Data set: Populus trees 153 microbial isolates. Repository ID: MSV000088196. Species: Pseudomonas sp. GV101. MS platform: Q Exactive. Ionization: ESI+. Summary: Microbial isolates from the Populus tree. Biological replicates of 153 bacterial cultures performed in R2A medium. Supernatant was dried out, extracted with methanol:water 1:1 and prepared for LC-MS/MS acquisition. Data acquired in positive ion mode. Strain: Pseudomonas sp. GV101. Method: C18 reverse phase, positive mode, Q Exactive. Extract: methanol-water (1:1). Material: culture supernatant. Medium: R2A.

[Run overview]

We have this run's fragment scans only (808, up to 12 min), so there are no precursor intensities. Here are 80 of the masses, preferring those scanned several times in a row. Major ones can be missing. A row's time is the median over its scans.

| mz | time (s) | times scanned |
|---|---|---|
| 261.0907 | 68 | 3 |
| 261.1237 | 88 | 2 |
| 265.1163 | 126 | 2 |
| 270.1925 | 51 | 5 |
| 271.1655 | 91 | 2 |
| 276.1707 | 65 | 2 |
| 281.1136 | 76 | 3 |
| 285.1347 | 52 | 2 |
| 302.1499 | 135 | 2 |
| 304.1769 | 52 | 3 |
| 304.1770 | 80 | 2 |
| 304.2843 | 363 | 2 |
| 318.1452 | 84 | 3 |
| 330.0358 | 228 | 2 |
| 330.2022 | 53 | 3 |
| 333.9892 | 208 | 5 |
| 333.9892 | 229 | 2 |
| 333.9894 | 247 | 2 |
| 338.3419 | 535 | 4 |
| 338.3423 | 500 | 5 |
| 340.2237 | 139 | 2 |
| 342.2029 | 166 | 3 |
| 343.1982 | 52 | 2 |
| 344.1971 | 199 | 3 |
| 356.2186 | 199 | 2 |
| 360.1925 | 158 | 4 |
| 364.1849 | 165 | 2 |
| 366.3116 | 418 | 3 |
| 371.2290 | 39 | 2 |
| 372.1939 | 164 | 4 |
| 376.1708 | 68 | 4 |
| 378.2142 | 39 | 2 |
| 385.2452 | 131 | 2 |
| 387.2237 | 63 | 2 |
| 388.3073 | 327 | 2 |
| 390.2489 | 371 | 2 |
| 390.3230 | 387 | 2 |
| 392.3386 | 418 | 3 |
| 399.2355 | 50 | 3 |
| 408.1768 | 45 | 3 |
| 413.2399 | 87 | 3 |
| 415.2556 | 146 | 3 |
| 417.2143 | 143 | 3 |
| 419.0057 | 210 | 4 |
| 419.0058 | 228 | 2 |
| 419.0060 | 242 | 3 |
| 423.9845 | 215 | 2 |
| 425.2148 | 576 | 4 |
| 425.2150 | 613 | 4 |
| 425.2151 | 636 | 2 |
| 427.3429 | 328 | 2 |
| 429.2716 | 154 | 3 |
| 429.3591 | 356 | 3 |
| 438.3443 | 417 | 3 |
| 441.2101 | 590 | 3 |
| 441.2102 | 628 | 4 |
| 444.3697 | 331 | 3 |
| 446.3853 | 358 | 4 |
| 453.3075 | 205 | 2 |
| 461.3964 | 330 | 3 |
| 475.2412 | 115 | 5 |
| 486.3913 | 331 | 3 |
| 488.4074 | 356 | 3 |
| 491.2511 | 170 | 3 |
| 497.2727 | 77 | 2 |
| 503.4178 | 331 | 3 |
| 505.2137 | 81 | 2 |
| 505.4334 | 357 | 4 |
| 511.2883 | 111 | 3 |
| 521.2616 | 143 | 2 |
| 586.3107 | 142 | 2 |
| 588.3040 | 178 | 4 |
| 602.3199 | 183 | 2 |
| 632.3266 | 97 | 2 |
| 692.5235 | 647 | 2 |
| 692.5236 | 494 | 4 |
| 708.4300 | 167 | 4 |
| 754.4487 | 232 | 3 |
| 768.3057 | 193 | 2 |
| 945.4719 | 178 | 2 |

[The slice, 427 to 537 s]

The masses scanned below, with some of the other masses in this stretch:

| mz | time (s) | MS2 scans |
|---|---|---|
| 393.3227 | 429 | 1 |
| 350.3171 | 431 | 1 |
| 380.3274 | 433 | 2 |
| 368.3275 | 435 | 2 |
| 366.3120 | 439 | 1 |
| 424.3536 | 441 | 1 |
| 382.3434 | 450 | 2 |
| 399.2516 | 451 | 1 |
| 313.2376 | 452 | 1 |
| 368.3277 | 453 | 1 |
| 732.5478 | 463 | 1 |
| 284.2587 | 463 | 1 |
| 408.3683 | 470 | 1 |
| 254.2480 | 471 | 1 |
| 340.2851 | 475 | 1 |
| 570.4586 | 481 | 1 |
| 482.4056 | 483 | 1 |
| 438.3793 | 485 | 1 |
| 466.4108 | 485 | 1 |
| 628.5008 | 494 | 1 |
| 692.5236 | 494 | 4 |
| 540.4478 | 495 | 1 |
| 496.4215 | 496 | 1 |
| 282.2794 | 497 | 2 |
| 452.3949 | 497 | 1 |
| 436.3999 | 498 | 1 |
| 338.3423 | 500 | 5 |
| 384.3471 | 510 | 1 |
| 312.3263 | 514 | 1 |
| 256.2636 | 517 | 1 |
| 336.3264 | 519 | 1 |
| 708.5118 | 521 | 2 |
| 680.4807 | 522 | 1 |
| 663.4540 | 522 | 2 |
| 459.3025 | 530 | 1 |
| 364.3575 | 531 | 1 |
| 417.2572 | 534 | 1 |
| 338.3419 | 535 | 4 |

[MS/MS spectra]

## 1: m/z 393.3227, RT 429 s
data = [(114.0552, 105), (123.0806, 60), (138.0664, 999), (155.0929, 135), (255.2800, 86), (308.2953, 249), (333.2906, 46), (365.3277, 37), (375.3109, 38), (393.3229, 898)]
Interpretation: The ion is C22H41N4O2+. Confidence 0.97.
Fragment ions: 393.3229 precursor | 333.2906 C21H37N2O+ | 308.2953 C20H38NO+ | 255.2800 C16H35N2+ | 155.0929 C6H11N4O+ | 138.0664 C6H8N3O+ | 123.0806 C8H11O+ | 114.0552 C5H8NO2+

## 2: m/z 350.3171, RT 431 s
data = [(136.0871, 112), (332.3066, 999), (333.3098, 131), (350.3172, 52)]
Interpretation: Likely formula C21H39N3O ([M+H]+, ion C21H40N3O+). Confidence 0.96.
Fragment ions: 350.3172 precursor | 332.3066 C21H38N3+ | 136.0871 C7H10N3+

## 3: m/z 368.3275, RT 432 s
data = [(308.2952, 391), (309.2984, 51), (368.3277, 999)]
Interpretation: Best ion formula, uncertain: C21H42N3O2+. A better scan would help confirm this. Confidence 0.88.
Fragment ions: 368.3277 precursor | 308.2952 C20H38NO+

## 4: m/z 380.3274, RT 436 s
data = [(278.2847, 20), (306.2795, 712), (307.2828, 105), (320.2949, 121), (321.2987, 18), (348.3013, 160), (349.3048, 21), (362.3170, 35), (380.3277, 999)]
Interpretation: Likely formula C22H41N3O2 ([M+H]+, ion C22H42N3O2+). Confidence 0.76.
Fragment ions: 380.3277 precursor | 362.3170 C22H40N3O+ | 348.3013 C21H38N3O+ | 320.2949 C21H38NO+ | 306.2795 C20H36NO+

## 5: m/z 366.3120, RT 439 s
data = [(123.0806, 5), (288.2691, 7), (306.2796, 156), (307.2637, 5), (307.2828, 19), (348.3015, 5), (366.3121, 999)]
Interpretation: Likely formula C21H39N3O2 ([M+H]+, ion C21H40N3O2+). Confidence 0.87.
Structure candidates for C21H39N3O2 [M+H]+, most likely first: C=C(CCC(C)C)C1CCC(C)(O)C2CCC(O)(CCNC(=N)N)C2C1 (in silico): 8% | 2-[2-(carbamoylamino)ethenyl]octadec-9-enamide, CCCCCCCCC=CCCCCCCC(C=CNC(N)=O)C(N)=O: 3% | other: 89%
Fragment ions: 366.3121 precursor | 306.2796 C20H36NO+ | 288.2691 C20H34N+

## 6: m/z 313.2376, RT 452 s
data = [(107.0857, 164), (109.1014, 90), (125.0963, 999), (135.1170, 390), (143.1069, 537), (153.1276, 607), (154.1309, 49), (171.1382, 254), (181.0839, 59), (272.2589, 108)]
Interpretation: Likely formula C18H32O4 ([M+H]+, ion C18H33O4+). Confidence 0.70.
Fragment ions: 171.1382 C10H19O2+ | 153.1276 C10H17O+ | 143.1069 C8H15O2+ | 135.1170 C10H15+ | 125.0963 C8H13O+ | 109.1014 C8H13+ | 107.0857 C8H11+

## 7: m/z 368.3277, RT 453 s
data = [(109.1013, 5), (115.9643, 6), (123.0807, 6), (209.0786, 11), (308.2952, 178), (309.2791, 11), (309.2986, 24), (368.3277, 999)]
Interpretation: Formula candidates: C21H42N3O2+, score 0.29. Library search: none.

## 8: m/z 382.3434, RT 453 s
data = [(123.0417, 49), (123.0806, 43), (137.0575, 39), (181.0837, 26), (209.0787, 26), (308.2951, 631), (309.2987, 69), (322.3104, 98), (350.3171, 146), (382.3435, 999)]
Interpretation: Likely formula C22H43N3O2 ([M+H]+, ion C22H44N3O2+). Confidence 0.94.
Fragment ions: 382.3435 precursor | 350.3171 C21H40N3O+ | 322.3104 C21H40NO+ | 308.2951 C20H38NO+ | 123.0806 C8H11O+

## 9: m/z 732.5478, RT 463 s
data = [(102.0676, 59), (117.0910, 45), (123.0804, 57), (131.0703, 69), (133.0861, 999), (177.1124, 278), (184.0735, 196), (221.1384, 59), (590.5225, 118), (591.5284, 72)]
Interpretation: The ion is C36H78NO13+. Confidence 0.99.
Fragment ions: 221.1384 C10H21O5+ | 177.1124 C8H17O4+ | 133.0861 C6H13O3+ | 131.0703 C6H11O3+ | 123.0804 C8H11O+ | 117.0910 C6H13O2+

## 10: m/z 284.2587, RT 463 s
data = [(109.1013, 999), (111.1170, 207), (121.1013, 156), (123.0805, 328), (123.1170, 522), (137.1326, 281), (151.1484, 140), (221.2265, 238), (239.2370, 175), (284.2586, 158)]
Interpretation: The ion is C17H34NO2+. Confidence 0.94.
Fragment ions: 284.2586 precursor | 239.2370 C16H31O+ | 221.2265 C16H29+ | 151.1484 C11H19+ | 137.1326 C10H17+ | 123.1170 C9H15+ | 123.0805 C8H11O+ | 121.1013 C9H13+ | 111.1170 C8H15+ | 109.1013 C8H13+

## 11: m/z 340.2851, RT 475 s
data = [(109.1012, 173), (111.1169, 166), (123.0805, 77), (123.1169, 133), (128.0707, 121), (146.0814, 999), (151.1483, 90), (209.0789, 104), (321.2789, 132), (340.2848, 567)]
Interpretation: Best ion formula, uncertain: C20H38NO3+. Confidence 0.86.
Fragment ions: 340.2848 precursor | 151.1483 C11H19+ | 146.0814 C6H12NO3+ | 128.0707 C6H10NO2+ | 123.1169 C9H15+ | 123.0805 C8H11O+ | 111.1169 C8H15+ | 109.1012 C8H13+

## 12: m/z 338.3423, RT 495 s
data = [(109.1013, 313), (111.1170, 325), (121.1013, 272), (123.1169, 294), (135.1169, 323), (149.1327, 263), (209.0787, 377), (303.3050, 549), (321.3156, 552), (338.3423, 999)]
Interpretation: A weak lead: FA 22:1 amide, C22H43NO, [M+H]+. Confidence 0.58.
Fragment ions: 338.3423 precursor | 321.3156 C22H41O+ | 303.3050 C22H39+ | 149.1327 C11H17+ | 135.1169 C10H15+ | 123.1169 C9H15+ | 121.1013 C9H13+ | 111.1170 C8H15+ | 109.1013 C8H13+

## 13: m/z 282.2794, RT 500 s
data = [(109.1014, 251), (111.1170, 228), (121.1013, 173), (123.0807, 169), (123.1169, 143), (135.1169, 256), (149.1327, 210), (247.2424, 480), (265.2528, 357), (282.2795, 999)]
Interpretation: A weak lead: FA 18:1 amide, C18H35NO, [M+H]+. Confidence 0.51.
Fragment ions: 282.2795 precursor | 265.2528 C18H33O+ | 247.2424 C18H31+ | 149.1327 C11H17+ | 135.1169 C10H15+ | 123.1169 C9H15+ | 123.0807 C8H11O+ | 121.1013 C9H13+ | 111.1170 C8H15+ | 109.1014 C8H13+

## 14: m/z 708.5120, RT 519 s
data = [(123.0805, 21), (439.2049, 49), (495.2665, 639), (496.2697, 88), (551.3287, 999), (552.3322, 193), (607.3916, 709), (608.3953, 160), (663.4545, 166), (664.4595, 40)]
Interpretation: Losses from the precursor: C2H7N to 663.4545. Formula candidates: C44H71NO4P+, score 0.13. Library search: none.

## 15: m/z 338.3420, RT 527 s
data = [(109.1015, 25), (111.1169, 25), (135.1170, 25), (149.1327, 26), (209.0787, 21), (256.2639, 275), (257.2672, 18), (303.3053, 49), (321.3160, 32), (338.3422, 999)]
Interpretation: Likely formula C22H43NO ([M+H]+, ion C22H44NO+). Confidence 0.93.
Fragment ions: 338.3422 precursor | 321.3160 C22H41O+ | 303.3053 C22H39+ | 256.2639 C16H34NO+ | 149.1327 C11H17+ | 135.1170 C10H15+ | 111.1169 C8H15+ | 109.1015 C8H13+

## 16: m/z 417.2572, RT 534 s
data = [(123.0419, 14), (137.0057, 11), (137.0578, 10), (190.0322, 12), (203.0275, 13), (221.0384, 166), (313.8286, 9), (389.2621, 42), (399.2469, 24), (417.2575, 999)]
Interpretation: Likely formula C24H36N2O2S ([M+H]+, ion C24H37N2O2S+). Confidence 0.82.
Fragment ions: 417.2575 precursor | 399.2469 C24H35N2OS+ | 389.2621 C23H37N2OS+ | 203.0275 C10H7N2OS+ | 190.0322 C10H8NOS+ | 137.0057 C7H5OS+

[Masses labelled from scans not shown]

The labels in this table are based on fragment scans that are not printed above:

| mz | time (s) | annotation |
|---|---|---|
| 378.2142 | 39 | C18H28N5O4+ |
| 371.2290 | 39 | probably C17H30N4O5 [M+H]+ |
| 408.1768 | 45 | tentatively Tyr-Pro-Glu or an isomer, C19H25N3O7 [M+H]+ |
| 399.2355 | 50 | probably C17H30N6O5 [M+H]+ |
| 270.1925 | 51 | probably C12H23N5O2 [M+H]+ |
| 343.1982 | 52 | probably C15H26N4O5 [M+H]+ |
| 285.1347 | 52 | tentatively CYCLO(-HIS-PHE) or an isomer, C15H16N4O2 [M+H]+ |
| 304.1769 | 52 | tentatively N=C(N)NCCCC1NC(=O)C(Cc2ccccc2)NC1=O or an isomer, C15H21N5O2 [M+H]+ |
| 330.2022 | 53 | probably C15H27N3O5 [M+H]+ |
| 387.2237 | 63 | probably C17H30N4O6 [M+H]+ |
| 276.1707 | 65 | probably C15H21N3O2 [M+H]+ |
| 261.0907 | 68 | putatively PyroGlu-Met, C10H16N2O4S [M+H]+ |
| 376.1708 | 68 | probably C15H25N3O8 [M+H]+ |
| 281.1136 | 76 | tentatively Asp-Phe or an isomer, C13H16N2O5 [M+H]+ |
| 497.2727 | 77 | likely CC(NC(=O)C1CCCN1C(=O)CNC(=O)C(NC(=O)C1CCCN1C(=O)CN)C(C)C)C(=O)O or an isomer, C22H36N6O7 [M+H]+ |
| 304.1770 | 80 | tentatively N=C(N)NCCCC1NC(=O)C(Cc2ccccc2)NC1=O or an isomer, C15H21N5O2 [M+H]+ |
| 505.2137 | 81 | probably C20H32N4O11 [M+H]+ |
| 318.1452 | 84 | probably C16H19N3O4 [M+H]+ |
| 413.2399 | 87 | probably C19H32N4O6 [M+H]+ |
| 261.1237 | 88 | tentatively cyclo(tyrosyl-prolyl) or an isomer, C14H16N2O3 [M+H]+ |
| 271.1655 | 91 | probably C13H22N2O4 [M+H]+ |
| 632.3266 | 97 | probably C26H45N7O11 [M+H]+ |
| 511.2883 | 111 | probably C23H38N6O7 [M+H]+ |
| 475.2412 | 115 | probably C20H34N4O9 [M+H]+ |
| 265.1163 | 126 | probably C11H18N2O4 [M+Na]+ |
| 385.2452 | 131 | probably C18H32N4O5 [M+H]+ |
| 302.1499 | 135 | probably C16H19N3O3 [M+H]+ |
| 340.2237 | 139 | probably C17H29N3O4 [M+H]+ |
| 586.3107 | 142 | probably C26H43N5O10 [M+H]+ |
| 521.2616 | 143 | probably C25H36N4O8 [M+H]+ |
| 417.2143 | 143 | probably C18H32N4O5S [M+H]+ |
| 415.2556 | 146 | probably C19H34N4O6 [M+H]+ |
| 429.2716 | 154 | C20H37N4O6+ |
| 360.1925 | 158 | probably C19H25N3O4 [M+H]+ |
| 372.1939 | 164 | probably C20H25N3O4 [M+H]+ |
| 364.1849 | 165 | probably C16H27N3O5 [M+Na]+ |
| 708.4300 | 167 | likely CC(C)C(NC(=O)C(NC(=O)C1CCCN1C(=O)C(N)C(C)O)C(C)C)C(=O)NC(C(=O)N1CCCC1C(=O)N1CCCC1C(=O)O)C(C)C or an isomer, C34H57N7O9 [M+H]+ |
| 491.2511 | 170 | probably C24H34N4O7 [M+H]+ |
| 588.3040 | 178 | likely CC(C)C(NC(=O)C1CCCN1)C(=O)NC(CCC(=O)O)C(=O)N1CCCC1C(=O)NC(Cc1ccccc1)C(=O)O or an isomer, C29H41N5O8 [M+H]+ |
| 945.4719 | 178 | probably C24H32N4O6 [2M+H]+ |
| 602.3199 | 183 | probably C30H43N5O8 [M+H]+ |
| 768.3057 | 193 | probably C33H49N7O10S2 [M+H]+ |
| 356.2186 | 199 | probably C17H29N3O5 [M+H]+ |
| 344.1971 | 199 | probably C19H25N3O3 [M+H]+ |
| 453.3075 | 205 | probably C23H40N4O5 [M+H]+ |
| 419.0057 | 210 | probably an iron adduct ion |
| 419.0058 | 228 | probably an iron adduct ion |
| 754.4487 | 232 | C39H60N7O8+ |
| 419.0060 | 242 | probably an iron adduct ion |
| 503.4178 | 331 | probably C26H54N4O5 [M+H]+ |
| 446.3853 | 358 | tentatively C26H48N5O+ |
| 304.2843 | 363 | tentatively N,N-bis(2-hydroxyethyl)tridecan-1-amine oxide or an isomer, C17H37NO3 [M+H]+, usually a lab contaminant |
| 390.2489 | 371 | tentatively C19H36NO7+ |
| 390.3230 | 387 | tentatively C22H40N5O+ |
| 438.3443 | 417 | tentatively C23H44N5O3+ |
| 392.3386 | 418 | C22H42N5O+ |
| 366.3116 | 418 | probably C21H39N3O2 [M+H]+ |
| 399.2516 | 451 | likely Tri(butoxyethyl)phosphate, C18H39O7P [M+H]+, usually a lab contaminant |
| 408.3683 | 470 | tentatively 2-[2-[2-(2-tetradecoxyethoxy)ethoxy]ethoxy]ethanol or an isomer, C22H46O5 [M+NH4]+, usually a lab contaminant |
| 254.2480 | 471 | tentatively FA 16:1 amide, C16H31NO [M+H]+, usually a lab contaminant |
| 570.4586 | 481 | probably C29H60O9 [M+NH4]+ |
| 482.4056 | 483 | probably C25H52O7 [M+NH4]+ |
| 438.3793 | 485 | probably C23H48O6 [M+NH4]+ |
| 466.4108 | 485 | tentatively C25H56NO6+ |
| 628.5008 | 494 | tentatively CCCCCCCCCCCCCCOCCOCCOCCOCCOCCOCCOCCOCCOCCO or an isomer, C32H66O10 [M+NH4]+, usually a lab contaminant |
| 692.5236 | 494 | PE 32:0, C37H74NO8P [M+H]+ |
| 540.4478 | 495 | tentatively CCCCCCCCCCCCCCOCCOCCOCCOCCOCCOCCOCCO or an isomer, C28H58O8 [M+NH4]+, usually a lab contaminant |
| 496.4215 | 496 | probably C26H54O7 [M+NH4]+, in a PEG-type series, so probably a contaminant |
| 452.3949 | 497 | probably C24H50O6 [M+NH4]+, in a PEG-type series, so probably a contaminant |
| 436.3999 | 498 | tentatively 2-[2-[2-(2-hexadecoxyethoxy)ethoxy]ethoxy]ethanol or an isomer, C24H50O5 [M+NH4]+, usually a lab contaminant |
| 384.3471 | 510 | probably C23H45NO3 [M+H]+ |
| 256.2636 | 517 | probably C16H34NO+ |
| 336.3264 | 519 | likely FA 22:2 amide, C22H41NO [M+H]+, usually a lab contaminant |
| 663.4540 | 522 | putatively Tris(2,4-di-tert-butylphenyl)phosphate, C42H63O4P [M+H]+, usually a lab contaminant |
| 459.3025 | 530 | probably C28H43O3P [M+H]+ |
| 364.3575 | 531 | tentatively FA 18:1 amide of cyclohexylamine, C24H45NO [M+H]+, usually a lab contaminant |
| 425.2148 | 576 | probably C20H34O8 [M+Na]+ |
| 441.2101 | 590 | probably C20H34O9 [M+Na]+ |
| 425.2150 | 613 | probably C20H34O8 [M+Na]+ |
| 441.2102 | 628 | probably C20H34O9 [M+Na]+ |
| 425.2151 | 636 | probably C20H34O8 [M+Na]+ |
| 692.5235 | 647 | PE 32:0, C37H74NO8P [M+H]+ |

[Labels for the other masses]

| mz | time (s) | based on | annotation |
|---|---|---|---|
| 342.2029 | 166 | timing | probably [M+H]+ of the molecule that gives 364.1849 (C16H27N3O5) |
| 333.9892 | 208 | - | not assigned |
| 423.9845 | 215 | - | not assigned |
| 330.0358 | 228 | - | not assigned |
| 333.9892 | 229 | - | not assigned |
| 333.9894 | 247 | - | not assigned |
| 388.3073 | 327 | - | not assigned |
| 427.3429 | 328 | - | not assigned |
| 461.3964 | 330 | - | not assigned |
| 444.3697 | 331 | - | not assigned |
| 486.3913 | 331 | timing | probably [M+H-NH3]+ of the molecule that gives 503.4178 (C26H54N4O5) |
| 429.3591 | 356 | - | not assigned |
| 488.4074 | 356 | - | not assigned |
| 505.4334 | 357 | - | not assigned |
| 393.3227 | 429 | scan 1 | C22H41N4O2+ |
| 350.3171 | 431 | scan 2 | probably C21H39N3O [M+H]+ |
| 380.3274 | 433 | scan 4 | probably C22H41N3O2 [M+H]+ |
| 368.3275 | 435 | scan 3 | tentatively C21H42N3O2+ |
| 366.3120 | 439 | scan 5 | probably C21H39N3O2 [M+H]+ |
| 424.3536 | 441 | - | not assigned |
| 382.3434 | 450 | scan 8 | probably C22H43N3O2 [M+H]+ |
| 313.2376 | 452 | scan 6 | probably C18H32O4 [M+H]+ |
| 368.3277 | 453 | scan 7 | not assigned |
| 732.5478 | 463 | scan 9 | C36H78NO13+ |
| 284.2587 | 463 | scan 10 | C17H34NO2+ |
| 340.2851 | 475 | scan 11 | tentatively C20H38NO3+ |
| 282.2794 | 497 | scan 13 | tentatively FA 18:1 amide, C18H35NO [M+H]+, usually a lab contaminant |
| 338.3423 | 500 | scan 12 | tentatively FA 22:1 amide, C22H43NO [M+H]+, usually a lab contaminant |
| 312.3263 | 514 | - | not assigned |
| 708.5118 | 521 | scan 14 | not assigned |
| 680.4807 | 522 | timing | probably [M+NH4]+ of the molecule that gives 663.4540 (putatively Tris(2,4-di-tert-butylphenyl)phosphate), usually a lab contaminant |
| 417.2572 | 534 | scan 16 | probably C24H36N2O2S [M+H]+ |
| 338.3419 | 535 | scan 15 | probably C22H43NO [M+H]+ |

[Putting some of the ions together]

- At 165 s, 2 masses probably come from one molecule, C16H27N3O5: 364.1849 [M+Na]+ and 342.2029 [M+H]+.
- At 331 s, 2 masses probably come from one molecule, C26H54N4O5: 503.4178 [M+H]+ and 486.3913 [M+H-NH3]+.
- At 522 s, 2 masses probably come from one molecule, putatively Tris(2,4-di-tert-butylphenyl)phosphate (C42H63O4P), usually a lab contaminant: 663.4540 [M+H]+ and 680.4807 [M+NH4]+.